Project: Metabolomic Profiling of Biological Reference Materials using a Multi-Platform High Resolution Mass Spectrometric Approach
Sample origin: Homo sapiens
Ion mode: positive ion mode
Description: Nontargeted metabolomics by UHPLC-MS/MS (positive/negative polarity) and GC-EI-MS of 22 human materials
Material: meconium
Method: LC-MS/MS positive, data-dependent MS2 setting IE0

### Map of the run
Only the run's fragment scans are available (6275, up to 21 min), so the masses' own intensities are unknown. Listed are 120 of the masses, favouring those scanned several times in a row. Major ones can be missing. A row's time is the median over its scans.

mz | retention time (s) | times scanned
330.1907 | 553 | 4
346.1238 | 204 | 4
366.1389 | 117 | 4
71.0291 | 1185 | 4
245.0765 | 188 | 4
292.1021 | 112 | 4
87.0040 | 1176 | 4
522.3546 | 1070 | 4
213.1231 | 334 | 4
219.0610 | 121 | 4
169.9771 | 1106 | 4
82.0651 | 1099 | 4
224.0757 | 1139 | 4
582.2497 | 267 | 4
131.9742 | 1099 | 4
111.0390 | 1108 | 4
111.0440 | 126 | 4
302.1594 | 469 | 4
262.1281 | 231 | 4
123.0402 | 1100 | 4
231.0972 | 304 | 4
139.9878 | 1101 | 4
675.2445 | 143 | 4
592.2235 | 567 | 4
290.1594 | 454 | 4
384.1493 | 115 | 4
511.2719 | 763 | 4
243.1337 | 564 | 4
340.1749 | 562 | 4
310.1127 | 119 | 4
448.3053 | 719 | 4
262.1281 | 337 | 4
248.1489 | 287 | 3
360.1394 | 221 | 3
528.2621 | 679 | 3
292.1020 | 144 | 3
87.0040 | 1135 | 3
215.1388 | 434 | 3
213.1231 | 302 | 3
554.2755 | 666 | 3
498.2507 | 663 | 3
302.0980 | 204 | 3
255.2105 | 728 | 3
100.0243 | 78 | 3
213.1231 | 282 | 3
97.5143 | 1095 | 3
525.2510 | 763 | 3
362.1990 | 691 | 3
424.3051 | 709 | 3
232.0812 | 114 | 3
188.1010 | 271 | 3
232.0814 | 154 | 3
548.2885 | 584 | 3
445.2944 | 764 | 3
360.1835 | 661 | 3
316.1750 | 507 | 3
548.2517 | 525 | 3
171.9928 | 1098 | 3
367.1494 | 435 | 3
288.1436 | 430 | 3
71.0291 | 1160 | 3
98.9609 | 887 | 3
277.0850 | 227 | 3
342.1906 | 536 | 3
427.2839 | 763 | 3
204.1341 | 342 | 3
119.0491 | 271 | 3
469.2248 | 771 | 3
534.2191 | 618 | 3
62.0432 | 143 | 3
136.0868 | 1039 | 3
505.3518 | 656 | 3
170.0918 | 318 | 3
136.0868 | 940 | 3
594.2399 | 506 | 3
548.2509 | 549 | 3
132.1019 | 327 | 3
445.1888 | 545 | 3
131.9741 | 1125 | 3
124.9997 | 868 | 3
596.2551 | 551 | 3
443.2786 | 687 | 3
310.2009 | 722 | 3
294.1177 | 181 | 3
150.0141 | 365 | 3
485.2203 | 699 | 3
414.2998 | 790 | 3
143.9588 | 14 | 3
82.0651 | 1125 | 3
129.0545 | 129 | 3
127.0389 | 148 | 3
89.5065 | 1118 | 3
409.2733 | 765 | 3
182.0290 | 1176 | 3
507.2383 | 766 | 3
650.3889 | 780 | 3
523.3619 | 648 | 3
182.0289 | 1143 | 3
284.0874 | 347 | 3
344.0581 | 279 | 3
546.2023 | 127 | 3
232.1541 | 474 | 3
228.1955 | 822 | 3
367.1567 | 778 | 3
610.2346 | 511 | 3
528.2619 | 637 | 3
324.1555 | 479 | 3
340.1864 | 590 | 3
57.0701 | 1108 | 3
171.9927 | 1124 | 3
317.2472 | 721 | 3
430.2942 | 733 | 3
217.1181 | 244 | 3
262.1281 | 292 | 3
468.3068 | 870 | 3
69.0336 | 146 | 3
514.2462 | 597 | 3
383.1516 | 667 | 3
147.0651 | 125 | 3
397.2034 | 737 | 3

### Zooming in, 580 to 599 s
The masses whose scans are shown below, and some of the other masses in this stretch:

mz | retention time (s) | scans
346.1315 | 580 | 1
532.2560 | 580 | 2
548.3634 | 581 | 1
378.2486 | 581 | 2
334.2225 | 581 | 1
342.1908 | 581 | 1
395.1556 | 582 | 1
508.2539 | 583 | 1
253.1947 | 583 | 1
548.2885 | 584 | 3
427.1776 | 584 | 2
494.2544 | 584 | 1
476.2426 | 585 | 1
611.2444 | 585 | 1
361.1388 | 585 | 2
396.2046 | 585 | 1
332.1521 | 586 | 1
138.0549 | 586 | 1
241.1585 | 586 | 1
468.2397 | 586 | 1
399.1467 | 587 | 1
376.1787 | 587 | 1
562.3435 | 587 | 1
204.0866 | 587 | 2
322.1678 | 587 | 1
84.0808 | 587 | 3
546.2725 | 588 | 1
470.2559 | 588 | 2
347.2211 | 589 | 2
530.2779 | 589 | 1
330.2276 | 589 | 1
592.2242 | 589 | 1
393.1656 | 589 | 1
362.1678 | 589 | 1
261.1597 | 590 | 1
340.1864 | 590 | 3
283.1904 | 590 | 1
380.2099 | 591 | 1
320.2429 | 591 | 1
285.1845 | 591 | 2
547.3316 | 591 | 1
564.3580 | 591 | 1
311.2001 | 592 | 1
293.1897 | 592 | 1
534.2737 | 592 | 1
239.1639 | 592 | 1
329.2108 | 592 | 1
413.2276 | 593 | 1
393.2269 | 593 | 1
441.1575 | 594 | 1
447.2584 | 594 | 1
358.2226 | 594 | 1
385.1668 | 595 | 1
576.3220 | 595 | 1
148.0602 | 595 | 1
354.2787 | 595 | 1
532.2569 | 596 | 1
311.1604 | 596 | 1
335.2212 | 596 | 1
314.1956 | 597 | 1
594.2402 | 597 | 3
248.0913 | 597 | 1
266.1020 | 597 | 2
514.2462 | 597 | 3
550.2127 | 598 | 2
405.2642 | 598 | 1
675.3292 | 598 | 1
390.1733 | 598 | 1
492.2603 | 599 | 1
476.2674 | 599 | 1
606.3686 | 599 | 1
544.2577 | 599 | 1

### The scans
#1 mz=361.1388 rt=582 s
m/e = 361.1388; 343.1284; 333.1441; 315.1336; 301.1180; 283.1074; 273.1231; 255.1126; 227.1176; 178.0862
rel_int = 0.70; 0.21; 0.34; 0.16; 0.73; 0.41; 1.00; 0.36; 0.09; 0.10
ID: Ion C18H21N2O6+, likely [M+H]+ of C18H20N2O6; structure open.
Ranked candidates for C18H20N2O6 [M+H]+: CC1=C(CCC(=O)O)C(=Cc2[nH]c(C=O)c(C)c2CCC(=O)O)NC1=O (in silico), p=9% | Cc1c(-c2[nH]c(C=O)c(CCC(=O)O)c2C)[nH]c(C=O)c1CCC(=O)O (in silico), p=3% | Cc1c(C=O)[nH]c(-c2[nH]c(C=O)c(C)c2CCC(=O)O)c1CCC(=O)O (in silico), p=3% | not listed, p=85%
Peak formulas, by exact mass: 178.0862 = C10H12NO2+ | 227.1176 = C14H15N2O+ | 255.1126 = C15H15N2O2+ | 273.1231 = C15H17N2O3+ (C3H4O3 lost) | 283.1074 = C16H15N2O3+ (C2H6O3 lost) | 301.1180 = C16H17N2O4+ (C2H4O2 lost) | 315.1336 = C17H19N2O4+ (CH2O2 lost) | 333.1441 = C17H21N2O5+ (CO lost) | 343.1284 = C18H19N2O5+ (H2O lost) | 361.1388 = C18H21N2O6+ precursor

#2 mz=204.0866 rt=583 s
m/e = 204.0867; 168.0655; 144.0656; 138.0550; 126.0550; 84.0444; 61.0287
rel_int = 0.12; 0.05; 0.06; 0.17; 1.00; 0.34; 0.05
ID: Composition C8H14NO5+; not identified further.
Peak formulas, by exact mass: 61.0287 = C2H5O2+ | 84.0444 = C4H6NO+ | 126.0550 = C6H8NO2+ (C2H6O3 lost) | 138.0550 = C7H8NO2+ | 144.0656 = C6H10NO3+ (C2H4O2 lost) | 168.0655 = C8H10NO3+ (2 H2O lost) | 204.0867 = C8H14NO5+ precursor

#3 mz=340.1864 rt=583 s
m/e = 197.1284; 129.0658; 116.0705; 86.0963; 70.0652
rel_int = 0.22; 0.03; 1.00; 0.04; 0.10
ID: Tentatively CCC(C)C(NC(=O)C1CCC(=O)N1)C(=O)N1CCCC1C(=O)O or a related isomer (C16H25N3O5, [M+H]+).
Peak formulas, by exact mass: 70.0652 = C4H8N+ | 116.0705 = C5H10NO2+ | 197.1284 = C10H17N2O2+

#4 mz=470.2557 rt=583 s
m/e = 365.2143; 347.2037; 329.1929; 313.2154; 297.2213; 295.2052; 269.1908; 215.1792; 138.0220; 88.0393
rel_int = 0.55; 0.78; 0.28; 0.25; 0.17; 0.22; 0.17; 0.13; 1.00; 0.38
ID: Candidate ion formulas, none certain: C24H40NO6S+, score 0.60. If C24H40NO6S+: fragments: 365.2143 C21H33O3S+, 347.2037 C21H31O2S+, 329.1929 C21H29OS+, 313.2154 C21H29O2+, 297.2213 C21H29O+, 295.2052 C21H27O+, 269.1908 C19H25O+, 215.1792 C16H23+, 138.0220 C3H8NO3S+, 88.0393 C3H6NO2+.

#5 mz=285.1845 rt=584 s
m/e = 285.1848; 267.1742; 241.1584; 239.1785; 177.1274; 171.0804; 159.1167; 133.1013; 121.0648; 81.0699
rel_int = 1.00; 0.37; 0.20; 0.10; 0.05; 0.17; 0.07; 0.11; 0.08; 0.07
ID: Composition C19H25O2+; not identified further.
Ranked candidates for C19H24O2 [M+H]+: CC12C=CC(=O)C=C1CCC1C2=CCC2(C)C(O)CCC12, p=24% | COc1ccc2c(c1)CCC1=C3CCC(O)C3(C)CCC12, p=8% | CC12CCC3C(=C1CC(O)C2)CCC1=CC(=O)C=CC13C, p=5% | Cc1ccc(O)c2c1CCC1C2CCC2(C)C(=O)CCC12, p=4% | not listed, p=59%
Peak formulas, by exact mass: 81.0699 = C6H9+ | 121.0648 = C8H9O+ | 133.1013 = C10H13+ | 159.1167 = C12H15+ | 171.0804 = C12H11O+ | 177.1274 = C12H17O+ | 239.1785 = C18H23+ (CH2O2 lost) | 241.1584 = C17H21O+ (C2H4O lost) | 267.1742 = C19H23O+ (H2O lost) | 285.1848 = C19H25O2+ precursor

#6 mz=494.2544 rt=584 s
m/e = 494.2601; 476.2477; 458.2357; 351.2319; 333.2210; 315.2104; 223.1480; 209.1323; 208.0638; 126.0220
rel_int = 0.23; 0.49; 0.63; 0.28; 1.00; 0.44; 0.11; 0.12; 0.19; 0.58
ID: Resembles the [M+H-H2O]+ spectrum of a known compound (CC(CCC(=O)NCCS(=O)(=O)O)C1CCC2C3C(O)CC4CC(=O)CCC4(C)C3CC(O)C12C, m/z 496.2727); the precursor differs by -H2. That gives C26H40NO6S+. Treat the relationship as a lead only.
Peak formulas, by exact mass: 126.0220 = C2H8NO3S+ | 208.0638 = C7H14NO4S+ | 209.1323 = C16H17+ | 223.1480 = C17H19+ | 315.2104 = C24H27+ | 333.2210 = C24H29O+ | 351.2319 = C24H31O2+ | 458.2357 = C26H36NO4S+ (2 H2O lost) | 476.2477 = C26H38NO5S+ (H2O lost) | 494.2601 = C26H40NO6S+ precursor

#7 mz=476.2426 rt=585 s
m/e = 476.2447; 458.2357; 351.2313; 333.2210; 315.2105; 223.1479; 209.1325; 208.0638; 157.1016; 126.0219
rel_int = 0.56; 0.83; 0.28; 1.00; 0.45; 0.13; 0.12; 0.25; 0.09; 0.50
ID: Low-mass fragments fit 157.1016 C12H13+.

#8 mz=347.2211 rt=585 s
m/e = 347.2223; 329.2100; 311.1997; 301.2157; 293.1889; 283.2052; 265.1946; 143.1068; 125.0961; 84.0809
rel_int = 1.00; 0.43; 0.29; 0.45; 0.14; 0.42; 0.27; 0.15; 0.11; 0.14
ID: Losses from the precursor: H2O to 329.2100, 2 H2O to 311.1997, CH2O2 to 301.2157, CH2O2 + H2O to 283.2052. Low-mass fragments fit 143.1068 C8H15O2+, 125.0961 C8H13O+, 84.0809 C5H10N+.

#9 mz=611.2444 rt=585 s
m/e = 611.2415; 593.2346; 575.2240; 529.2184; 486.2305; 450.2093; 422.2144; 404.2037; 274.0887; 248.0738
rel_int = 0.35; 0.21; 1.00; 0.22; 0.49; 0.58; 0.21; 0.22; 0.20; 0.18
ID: Losses from the precursor: H2O to 593.2346, 2 H2O to 575.2240.

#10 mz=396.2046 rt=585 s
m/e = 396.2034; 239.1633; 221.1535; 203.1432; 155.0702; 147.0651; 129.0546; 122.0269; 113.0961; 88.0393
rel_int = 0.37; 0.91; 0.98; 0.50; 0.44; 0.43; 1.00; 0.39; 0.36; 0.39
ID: Candidate ion formulas, none certain: C17H34NO7S+, score 0.50; C19H31N3O4P+, score 0.11. If right, neutral C17H33NO7S, [M+H]+. If C17H34NO7S+: fragments: 239.1633 C14H23O3+, 221.1535 C14H21O2+, 203.1432 C14H19O+, 155.0702 C8H11O3+, 147.0651 C6H11O4+, 129.0546 C6H9O3+, 122.0269 C3H8NO2S+, 113.0961 C7H13O+, 88.0393 C3H6NO2+.

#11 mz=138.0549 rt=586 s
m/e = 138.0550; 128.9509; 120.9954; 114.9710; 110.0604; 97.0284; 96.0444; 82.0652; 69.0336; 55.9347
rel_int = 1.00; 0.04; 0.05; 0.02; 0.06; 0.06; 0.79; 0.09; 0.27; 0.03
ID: Composition C7H8NO2+; not identified further. Possibly formed in the source.
Peak formulas, by exact mass: 69.0336 = C4H5O+ (C3H3NO lost) | 82.0652 = C5H8N+ (C2O2 lost) | 96.0444 = C5H6NO+ (C2H2O lost) | 97.0284 = C5H5O2+ (C2H3N lost) | 110.0604 = C6H8NO+ (CO lost) | 138.0550 = C7H8NO2+ precursor

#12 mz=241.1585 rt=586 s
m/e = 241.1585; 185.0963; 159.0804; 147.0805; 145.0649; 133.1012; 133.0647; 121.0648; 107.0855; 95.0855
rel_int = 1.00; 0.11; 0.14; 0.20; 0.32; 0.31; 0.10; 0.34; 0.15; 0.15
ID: Composition C17H21O+; not identified further.
Peak formulas, by exact mass: 95.0855 = C7H11+ | 107.0855 = C8H11+ | 121.0648 = C8H9O+ | 133.0647 = C9H9O+ | 133.1012 = C10H13+ | 145.0649 = C10H9O+ (C7H12 lost) | 147.0805 = C10H11O+ (C7H10 lost) | 159.0804 = C11H11O+ (C6H10 lost) | 185.0963 = C13H13O+ (C4H8 lost) | 241.1585 = C17H21O+ precursor

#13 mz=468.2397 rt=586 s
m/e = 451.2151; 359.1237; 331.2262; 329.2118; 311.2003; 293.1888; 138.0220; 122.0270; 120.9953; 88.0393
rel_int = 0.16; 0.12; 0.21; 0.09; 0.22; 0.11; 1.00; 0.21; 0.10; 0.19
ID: Candidate ion formulas, none certain: C24H38NO6S+, score 0.68. If C24H38NO6S+: assigned product ions: 451.2151 C24H35O6S+, 331.2262 C21H31O3+, 329.2118 C21H29O3+, 311.2003 C21H27O2+, 293.1888 C21H25O+, 120.9953 C3H5O3S+.

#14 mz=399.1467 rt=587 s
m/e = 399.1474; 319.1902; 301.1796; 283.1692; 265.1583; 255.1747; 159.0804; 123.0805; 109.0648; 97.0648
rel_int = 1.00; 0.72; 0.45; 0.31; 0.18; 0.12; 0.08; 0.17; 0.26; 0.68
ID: Candidate ion formulas, none certain: C19H27O7S+, score 0.26. Losses from the precursor: SO3 to 319.1902. Low-mass fragments fit 123.0805 C8H11O+, 109.0648 C7H9O+, 97.0648 C6H9O+.

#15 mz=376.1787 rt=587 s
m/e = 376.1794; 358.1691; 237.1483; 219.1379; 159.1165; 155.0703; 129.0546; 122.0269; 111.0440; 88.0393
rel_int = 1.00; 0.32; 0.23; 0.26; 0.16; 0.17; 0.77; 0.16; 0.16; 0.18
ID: Best ion formula, uncertain: C17H30NO6S+.
Peak formulas, by exact mass: 88.0393 = C3H6NO2+ | 111.0440 = C6H7O2+ | 122.0269 = C3H8NO2S+ | 129.0546 = C6H9O3+ | 155.0703 = C8H11O3+ | 159.1165 = C12H15+ | 219.1379 = C14H19O2+ | 237.1483 = C14H21O3+ | 358.1691 = C17H28NO5S+ (H2O lost) | 376.1794 = C17H30NO6S+ precursor

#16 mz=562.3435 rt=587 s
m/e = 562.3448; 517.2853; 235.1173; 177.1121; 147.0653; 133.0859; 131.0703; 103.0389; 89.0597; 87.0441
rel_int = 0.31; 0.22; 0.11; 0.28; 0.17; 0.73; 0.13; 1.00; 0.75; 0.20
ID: Ion C24H52NO13+, likely [M+NH4]+ of C24H48O13; structure open. Class: Carboxylic acids and derivatives.
Ranked candidates for C24H48O13 [M+NH4]+: CCOC(=O)COCCOCCOCCOCCOCCOCCOCCOCCOCCOCCO (in silico), p=19% | COC(=O)CCOCCOCCOCCOCCOCCOCCOCCOCCOCCOCCO, p=3% | not listed, p=78%
Peak formulas, by exact mass: 87.0441 = C4H7O2+ | 89.0597 = C4H9O2+ | 103.0389 = C4H7O3+ | 131.0703 = C6H11O3+ | 133.0859 = C6H13O3+ | 147.0653 = C6H11O4+ | 177.1121 = C8H17O4+ | 235.1173 = C10H19O6+ | 517.2853 = C22H45O13+ (C2H7N lost) | 562.3448 = C24H52NO13+ precursor

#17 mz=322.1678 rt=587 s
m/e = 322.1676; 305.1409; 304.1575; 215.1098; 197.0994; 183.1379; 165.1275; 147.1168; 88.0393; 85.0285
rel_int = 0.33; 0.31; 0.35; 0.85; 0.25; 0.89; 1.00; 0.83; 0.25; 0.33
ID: Ion C14H28NO5S+, likely [M+H]+ of C14H27NO5S; structure open. Class: Carboxylic acids and derivatives.
Peak formulas, by exact mass: 85.0285 = C4H5O2+ | 88.0393 = C3H6NO2+ | 147.1168 = C11H15+ | 165.1275 = C11H17O+ | 183.1379 = C11H19O2+ | 197.0994 = C11H17OS+ | 215.1098 = C11H19O2S+ | 304.1575 = C14H26NO4S+ (H2O lost) | 305.1409 = C14H25O5S+ (NH3 lost) | 322.1676 = C14H28NO5S+ precursor

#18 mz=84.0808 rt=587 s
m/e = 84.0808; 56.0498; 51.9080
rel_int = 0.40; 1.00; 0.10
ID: Composition C5H10N+; not identified further. This scan alone may not settle the call.
Ranked candidates for C5H9N [M+H]+: Pentanenitrile, CCCCC#N, p=13% | 2-Methylbutyronitrile, CCC(C)C#N, p=4% | not listed, p=83%
Peak formulas, by exact mass: 56.0498 = C3H6N+ (C2H4 lost) | 84.0808 = C5H10N+ precursor

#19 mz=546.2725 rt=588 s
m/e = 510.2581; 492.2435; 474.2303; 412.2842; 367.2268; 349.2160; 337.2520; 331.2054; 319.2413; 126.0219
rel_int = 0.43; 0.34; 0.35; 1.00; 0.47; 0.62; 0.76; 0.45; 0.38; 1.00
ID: Best ion formula, uncertain: C26H44NO9S+. Class: Steroids and steroid derivatives.
Peak formulas, by exact mass: 126.0219 = C2H8NO3S+ | 319.2413 = C24H31+ | 331.2054 = C24H27O+ | 337.2520 = C24H33O+ | 349.2160 = C24H29O2+ | 367.2268 = C24H31O3+ | 474.2303 = C26H36NO5S+

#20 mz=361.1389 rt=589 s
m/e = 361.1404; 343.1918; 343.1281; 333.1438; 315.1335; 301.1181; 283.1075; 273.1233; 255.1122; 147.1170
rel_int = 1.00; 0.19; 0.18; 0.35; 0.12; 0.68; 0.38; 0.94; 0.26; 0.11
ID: Composition C18H21N2O6+; not identified further.
Peak formulas, by exact mass: 147.1170 = C11H15+ | 255.1122 = C15H15N2O2+ | 273.1233 = C15H17N2O3+ (C3H4O3 lost) | 283.1075 = C16H15N2O3+ (C2H6O3 lost) | 301.1181 = C16H17N2O4+ (C2H4O2 lost) | 315.1335 = C17H19N2O4+ (CH2O2 lost) | 333.1438 = C17H21N2O5+ (CO lost) | 343.1281 = C18H19N2O5+ (H2O lost) | 361.1404 = C18H21N2O6+ precursor

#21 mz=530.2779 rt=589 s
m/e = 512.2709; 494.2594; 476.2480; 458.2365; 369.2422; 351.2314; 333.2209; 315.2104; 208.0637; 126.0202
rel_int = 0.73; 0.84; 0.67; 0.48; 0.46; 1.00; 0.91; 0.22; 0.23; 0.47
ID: Ion C26H44NO8S+, likely [M+H]+ of C26H43NO8S; structure open. Class: Steroids and steroid derivatives.
Ranked candidates for C26H43NO8S [M+H]+: CC(C=CC(=O)NCCS(=O)(=O)O)C1CCC2C3C(O)C(O)C4CC(O)CCC4(C)C3CC(O)C12C, p=27% | CC(C=CC(=O)NCCS(=O)(=O)O)C1CCC2C3C(O)C(O)C4CC(O)C(O)CC4(C)C3CCC12C (in silico), p=3% | not listed, p=70%
Peak formulas, by exact mass: 208.0637 = C7H14NO4S+ | 315.2104 = C24H27+ | 333.2209 = C24H29O+ | 351.2314 = C24H31O2+ | 369.2422 = C24H33O3+ | 458.2365 = C26H36NO4S+ | 476.2480 = C26H38NO5S+ (3 H2O lost)

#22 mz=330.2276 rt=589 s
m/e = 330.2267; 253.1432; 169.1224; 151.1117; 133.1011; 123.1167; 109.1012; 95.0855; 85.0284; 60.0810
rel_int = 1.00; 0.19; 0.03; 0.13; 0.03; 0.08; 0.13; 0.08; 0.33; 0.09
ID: [M+H]+ of CAR 10:1;O, C17H31NO5 (rule-based lipid annotation).
Peak formulas, by exact mass: 60.0810 = C3H10N+ | 85.0284 = C4H5O2+ | 95.0855 = C7H11+ | 109.1012 = C8H13+ | 123.1167 = C9H15+ | 133.1011 = C10H13+ | 151.1117 = C10H15O+ | 169.1224 = C10H17O2+ | 253.1432 = C14H21O4+ | 330.2267 = C17H32NO5+ precursor

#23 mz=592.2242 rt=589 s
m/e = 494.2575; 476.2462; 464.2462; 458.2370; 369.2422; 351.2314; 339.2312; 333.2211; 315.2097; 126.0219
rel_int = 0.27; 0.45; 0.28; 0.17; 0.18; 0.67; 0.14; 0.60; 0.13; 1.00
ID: Composition C26H42NO10S2+; not identified further. Class: Steroids and steroid derivatives.
Peak formulas, by exact mass: 126.0219 = C2H8NO3S+ | 315.2097 = C24H27+ | 333.2211 = C24H29O+ | 339.2312 = C23H31O2+ | 351.2314 = C24H31O2+ | 369.2422 = C24H33O3+ | 458.2370 = C22H36NO9+ | 464.2462 = C25H38NO5S+ | 494.2575 = C26H40NO6S+ (H2O4S lost)

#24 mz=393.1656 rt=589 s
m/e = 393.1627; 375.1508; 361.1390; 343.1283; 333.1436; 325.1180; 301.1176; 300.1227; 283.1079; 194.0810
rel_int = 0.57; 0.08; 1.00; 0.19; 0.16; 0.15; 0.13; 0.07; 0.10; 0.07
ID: Candidate ion formulas, none certain: C19H25N2O7+, score 0.37. Losses from the precursor: CH4O to 361.1390.

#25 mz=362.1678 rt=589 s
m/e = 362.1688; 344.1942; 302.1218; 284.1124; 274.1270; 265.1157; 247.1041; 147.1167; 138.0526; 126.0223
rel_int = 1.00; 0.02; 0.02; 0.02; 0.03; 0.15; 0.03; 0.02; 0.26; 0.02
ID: Appears at about the same time as scan 3, and the two masses fit one molecule, C16H25N3O5, as [M+H]+ there and [M+Na]+ here. The ion is then C16H25N3NaO5+.
Ranked candidates for C16H25N3O5 [M+Na]+: CCC(C)C(NC(=O)C1CCC(=O)N1)C(=O)N1CCCC1C(=O)O, p=29% | CC(C)CC(NC(=O)C1CCC(=O)N1)C(=O)N1CCCC1C(=O)O, p=26% | not listed, p=45%
Peak formulas, by exact mass: 138.0526 = C5H9NNaO2+ | 147.1167 = C11H15+ | 265.1157 = C11H18N2NaO4+ (C5H7NO lost) | 362.1688 = C16H25N3NaO5+ precursor

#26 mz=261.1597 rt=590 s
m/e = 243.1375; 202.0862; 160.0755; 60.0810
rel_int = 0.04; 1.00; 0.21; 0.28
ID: [M]+ of C15H21N2O2, probably COC(=O)C(Cc1c[nH]c2ccccc12)[N+](C)(C)C. Class: Carboxylic acids and derivatives.
Ranked candidates for C15H21N2O2 [M]+: COC(=O)C(Cc1c[nH]c2ccccc12)[N+](C)(C)C, p=70% | not listed, p=30%
Peak formulas, by exact mass: 60.0810 = C3H10N+ protonated trimethylamine | 160.0755 = C10H10NO+ | 202.0862 = C12H12NO2+ from *C(Cc1c[nH]c2ccccc12)C(=O)OC

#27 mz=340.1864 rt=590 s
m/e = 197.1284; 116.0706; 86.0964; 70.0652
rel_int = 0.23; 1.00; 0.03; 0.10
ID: Tentatively CCC(C)C(NC(=O)C1CCC(=O)N1)C(=O)N1CCCC1C(=O)O or a related isomer (C16H25N3O5, [M+H]+).
Peak formulas, by exact mass: 70.0652 = C4H8N+ | 116.0706 = C5H10NO2+ | 197.1284 = C10H17N2O2+

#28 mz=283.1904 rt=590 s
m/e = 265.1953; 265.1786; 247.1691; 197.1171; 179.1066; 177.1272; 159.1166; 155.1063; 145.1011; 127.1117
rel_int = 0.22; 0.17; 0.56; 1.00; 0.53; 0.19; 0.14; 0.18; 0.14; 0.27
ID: Composition C16H27O4+; not identified further.
Peak formulas, by exact mass: 127.1117 = C8H15O+ | 145.1011 = C11H13+ | 155.1063 = C9H15O2+ | 177.1272 = C12H17O+ | 179.1066 = C11H15O2+ | 197.1171 = C11H17O3+ (C5H10O lost) | 247.1691 = C16H23O2+ (2 H2O lost)

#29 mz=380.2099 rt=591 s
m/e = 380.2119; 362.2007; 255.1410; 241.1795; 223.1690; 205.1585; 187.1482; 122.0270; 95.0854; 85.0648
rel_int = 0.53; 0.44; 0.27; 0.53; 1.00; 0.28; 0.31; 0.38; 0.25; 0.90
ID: Ion C17H34NO6S+, likely [M+H]+ of C17H33NO6S; structure open. Class: Carboxylic acids and derivatives.
Peak formulas, by exact mass: 85.0648 = C5H9O+ | 95.0854 = C7H11+ | 122.0270 = C3H8NO2S+ | 187.1482 = C14H19+ | 205.1585 = C14H21O+ | 223.1690 = C14H23O2+ | 241.1795 = C14H25O3+ | 255.1410 = C14H23O2S+ | 362.2007 = C17H32NO5S+ (H2O lost) | 380.2119 = C17H34NO6S+ precursor

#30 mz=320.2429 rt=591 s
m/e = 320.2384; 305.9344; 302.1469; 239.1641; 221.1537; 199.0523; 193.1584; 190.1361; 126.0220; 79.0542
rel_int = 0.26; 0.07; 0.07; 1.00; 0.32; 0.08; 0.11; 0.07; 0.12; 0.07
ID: Candidate ion formulas, none certain: C16H34NO5+, score 0.56. If C16H34NO5+: assigned ions: 239.1641 C14H23O3+, 221.1537 C14H21O2+, 193.1584 C13H21O+, 79.0542 C6H7+.

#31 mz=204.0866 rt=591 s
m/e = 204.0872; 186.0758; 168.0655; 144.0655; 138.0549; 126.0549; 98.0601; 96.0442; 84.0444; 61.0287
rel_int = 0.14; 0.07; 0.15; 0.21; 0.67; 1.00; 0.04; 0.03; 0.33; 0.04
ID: Composition C8H14NO5+; not identified further.
Peak formulas, by exact mass: 84.0444 = C4H6NO+ | 98.0601 = C5H8NO+ | 126.0549 = C6H8NO2+ (C2H6O3 lost) | 138.0549 = C7H8NO2+ | 144.0655 = C6H10NO3+ (C2H4O2 lost) | 168.0655 = C8H10NO3+ (2 H2O lost) | 186.0758 = C8H12NO4+ (H2O lost) | 204.0872 = C8H14NO5+ precursor

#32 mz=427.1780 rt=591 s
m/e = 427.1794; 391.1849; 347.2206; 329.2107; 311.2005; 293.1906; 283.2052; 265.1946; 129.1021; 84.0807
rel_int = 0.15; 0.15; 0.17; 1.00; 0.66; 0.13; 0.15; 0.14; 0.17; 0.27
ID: Losses from the precursor: SO3 to 347.2206. Low-mass fragments fit 129.1021 C6H13N2O+, 84.0807 C5H10N+.

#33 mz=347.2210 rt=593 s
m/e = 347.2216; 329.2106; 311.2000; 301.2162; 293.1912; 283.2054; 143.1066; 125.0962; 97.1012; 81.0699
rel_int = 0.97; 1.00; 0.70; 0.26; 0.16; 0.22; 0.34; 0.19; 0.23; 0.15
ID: Composition C21H31O4+; not identified further.
Peak formulas, by exact mass: 81.0699 = C6H9+ | 97.1012 = C7H13+ | 125.0962 = C8H13O+ | 143.1066 = C8H15O2+ | 283.2054 = C20H27O+ (CH2O2 + H2O lost) | 301.2162 = C20H29O2+ (CH2O2 lost) | 311.2000 = C21H27O2+ (2 H2O lost) | 329.2106 = C21H29O3+ (H2O lost) | 347.2216 = C21H31O4+ precursor

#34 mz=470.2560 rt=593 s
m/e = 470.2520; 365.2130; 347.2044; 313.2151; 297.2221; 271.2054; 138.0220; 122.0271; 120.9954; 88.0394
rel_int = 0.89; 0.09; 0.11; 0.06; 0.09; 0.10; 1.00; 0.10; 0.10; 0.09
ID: Candidate ion formulas, none certain: C24H40NO6S+, score 0.68. If C24H40NO6S+: assigned product ions: 365.2130 C21H33O3S+, 347.2044 C21H31O2S+, 313.2151 C21H29O2+, 297.2221 C21H29O+, 271.2054 C19H27O+, 138.0220 C3H8NO3S+, 122.0271 C3H8NO2S+, 120.9954 C3H5O3S+, 88.0394 C3H6NO2+.

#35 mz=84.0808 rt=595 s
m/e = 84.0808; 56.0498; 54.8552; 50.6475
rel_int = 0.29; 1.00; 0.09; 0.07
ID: Ion C5H10N+, likely [M+H]+ of C5H9N; structure open. This scan alone may not settle the call.
Peak formulas, by exact mass: 56.0498 = C3H6N+ (C2H4 lost) | 84.0808 = C5H10N+ precursor

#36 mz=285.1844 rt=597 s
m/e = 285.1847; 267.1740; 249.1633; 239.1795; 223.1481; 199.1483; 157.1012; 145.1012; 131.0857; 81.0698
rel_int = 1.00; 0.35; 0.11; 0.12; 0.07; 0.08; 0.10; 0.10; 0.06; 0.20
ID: Composition C19H25O2+; not identified further.
Peak formulas, by exact mass: 81.0698 = C6H9+ | 131.0857 = C10H11+ | 145.1012 = C11H13+ | 157.1012 = C12H13+ | 199.1483 = C15H19+ (C4H6O2 lost) | 223.1481 = C17H19+ (C2H6O2 lost) | 239.1795 = C18H23+ (CH2O2 lost) | 249.1633 = C19H21+ (2 H2O lost) | 267.1740 = C19H23O+ (H2O lost) | 285.1847 = C19H25O2+ precursor

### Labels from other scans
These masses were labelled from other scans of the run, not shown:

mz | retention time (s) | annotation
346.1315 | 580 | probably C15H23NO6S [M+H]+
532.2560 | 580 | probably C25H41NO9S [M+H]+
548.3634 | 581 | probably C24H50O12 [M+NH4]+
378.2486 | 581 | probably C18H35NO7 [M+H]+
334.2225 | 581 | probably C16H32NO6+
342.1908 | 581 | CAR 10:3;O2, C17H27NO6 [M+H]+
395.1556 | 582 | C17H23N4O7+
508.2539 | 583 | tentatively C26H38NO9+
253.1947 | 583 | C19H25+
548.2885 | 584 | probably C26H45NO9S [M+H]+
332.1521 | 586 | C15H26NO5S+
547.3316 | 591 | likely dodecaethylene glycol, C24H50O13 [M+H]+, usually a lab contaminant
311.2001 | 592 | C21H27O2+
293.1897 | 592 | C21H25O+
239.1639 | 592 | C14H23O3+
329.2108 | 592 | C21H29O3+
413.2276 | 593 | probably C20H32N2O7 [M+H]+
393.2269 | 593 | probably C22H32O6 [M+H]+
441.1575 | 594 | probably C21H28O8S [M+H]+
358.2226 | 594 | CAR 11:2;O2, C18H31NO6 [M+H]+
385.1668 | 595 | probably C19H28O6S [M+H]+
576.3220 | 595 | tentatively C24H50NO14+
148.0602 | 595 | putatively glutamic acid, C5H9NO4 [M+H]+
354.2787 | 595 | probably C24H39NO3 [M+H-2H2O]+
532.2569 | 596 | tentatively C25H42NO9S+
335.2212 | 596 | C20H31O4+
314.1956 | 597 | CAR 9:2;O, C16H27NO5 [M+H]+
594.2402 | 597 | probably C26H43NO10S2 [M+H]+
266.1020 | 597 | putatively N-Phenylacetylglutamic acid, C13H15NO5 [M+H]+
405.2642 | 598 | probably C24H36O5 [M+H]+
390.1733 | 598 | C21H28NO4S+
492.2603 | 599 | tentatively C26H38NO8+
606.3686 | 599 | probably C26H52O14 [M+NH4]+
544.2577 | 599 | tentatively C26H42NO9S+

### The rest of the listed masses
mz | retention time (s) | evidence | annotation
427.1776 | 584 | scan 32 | not assigned
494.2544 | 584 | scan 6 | C26H40NO6S+
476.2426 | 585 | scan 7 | not assigned
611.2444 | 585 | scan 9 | not assigned
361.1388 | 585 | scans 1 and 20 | probably C18H20N2O6 [M+H]+
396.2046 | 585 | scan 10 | not assigned
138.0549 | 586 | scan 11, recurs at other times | C7H8NO2+ (perhaps background, or a peak's tail)
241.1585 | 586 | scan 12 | C17H21O+
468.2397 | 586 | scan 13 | not assigned
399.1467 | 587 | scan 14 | not assigned
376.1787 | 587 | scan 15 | tentatively C17H30NO6S+
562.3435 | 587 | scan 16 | probably C24H48O13 [M+NH4]+
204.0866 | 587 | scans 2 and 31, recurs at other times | C8H14NO5+ (perhaps background, or a peak's tail)
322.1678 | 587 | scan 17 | probably C14H27NO5S [M+H]+
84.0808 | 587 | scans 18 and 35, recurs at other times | probably C5H9N [M+H]+ (perhaps background, or a peak's tail)
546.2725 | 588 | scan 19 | tentatively C26H44NO9S+
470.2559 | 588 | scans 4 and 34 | not assigned
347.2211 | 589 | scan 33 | C21H31O4+
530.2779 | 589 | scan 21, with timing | probably [M+H-H2O]+ of the molecule that gives 548.2885 (C26H45NO9S)
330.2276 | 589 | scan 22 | CAR 10:1;O, C17H31NO5 [M+H]+
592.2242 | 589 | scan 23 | C26H42NO10S2+
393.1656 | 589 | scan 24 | not assigned
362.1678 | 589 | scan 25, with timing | probably [M+Na]+ of the molecule that gives 340.1864 (tentatively CCC(C)C(NC(=O)C1CCC(=O)N1)C(=O)N1CCCC1C(=O)O or an isomer)
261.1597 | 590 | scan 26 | likely COC(=O)C(Cc1c[nH]c2ccccc12)[N+](C)(C)C, C15H21N2O2 [M]+
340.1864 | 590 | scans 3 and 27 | tentatively CCC(C)C(NC(=O)C1CCC(=O)N1)C(=O)N1CCCC1C(=O)O or an isomer, C16H25N3O5 [M+H]+
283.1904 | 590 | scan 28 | C16H27O4+
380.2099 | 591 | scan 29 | probably C17H33NO6S [M+H]+
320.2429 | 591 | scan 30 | not assigned
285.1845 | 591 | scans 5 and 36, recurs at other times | C19H25O2+ (perhaps background, or a peak's tail)
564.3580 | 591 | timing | probably [M+NH4]+ of the molecule that gives 547.3316 (likely dodecaethylene glycol), usually a lab contaminant
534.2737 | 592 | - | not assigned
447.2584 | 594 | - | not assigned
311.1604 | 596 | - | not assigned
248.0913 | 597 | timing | probably [M+H-H2O]+ of the molecule that gives 266.1020 (putatively N-Phenylacetylglutamic acid)
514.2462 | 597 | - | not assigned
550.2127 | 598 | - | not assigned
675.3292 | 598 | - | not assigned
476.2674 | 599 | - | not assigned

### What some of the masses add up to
- At 584 s, 2 masses probably come from one molecule, C26H45NO9S: 548.2885 [M+H]+ and 530.2779 [M+H-H2O]+.
- At 590 s, 2 masses probably come from one molecule, tentatively CCC(C)C(NC(=O)C1CCC(=O)N1)C(=O)N1CCCC1C(=O)O or an isomer (C16H25N3O5): 340.1864 [M+H]+ and 362.1678 [M+Na]+.
- At 591 s, 2 masses probably come from one molecule, likely dodecaethylene glycol (C24H50O13), usually a lab contaminant: 547.3316 [M+H]+ and 564.3580 [M+NH4]+.
- At 597 s, 2 masses probably come from one molecule, putatively N-Phenylacetylglutamic acid (C13H15NO5): 266.1020 [M+H]+ and 248.0913 [M+H-H2O]+.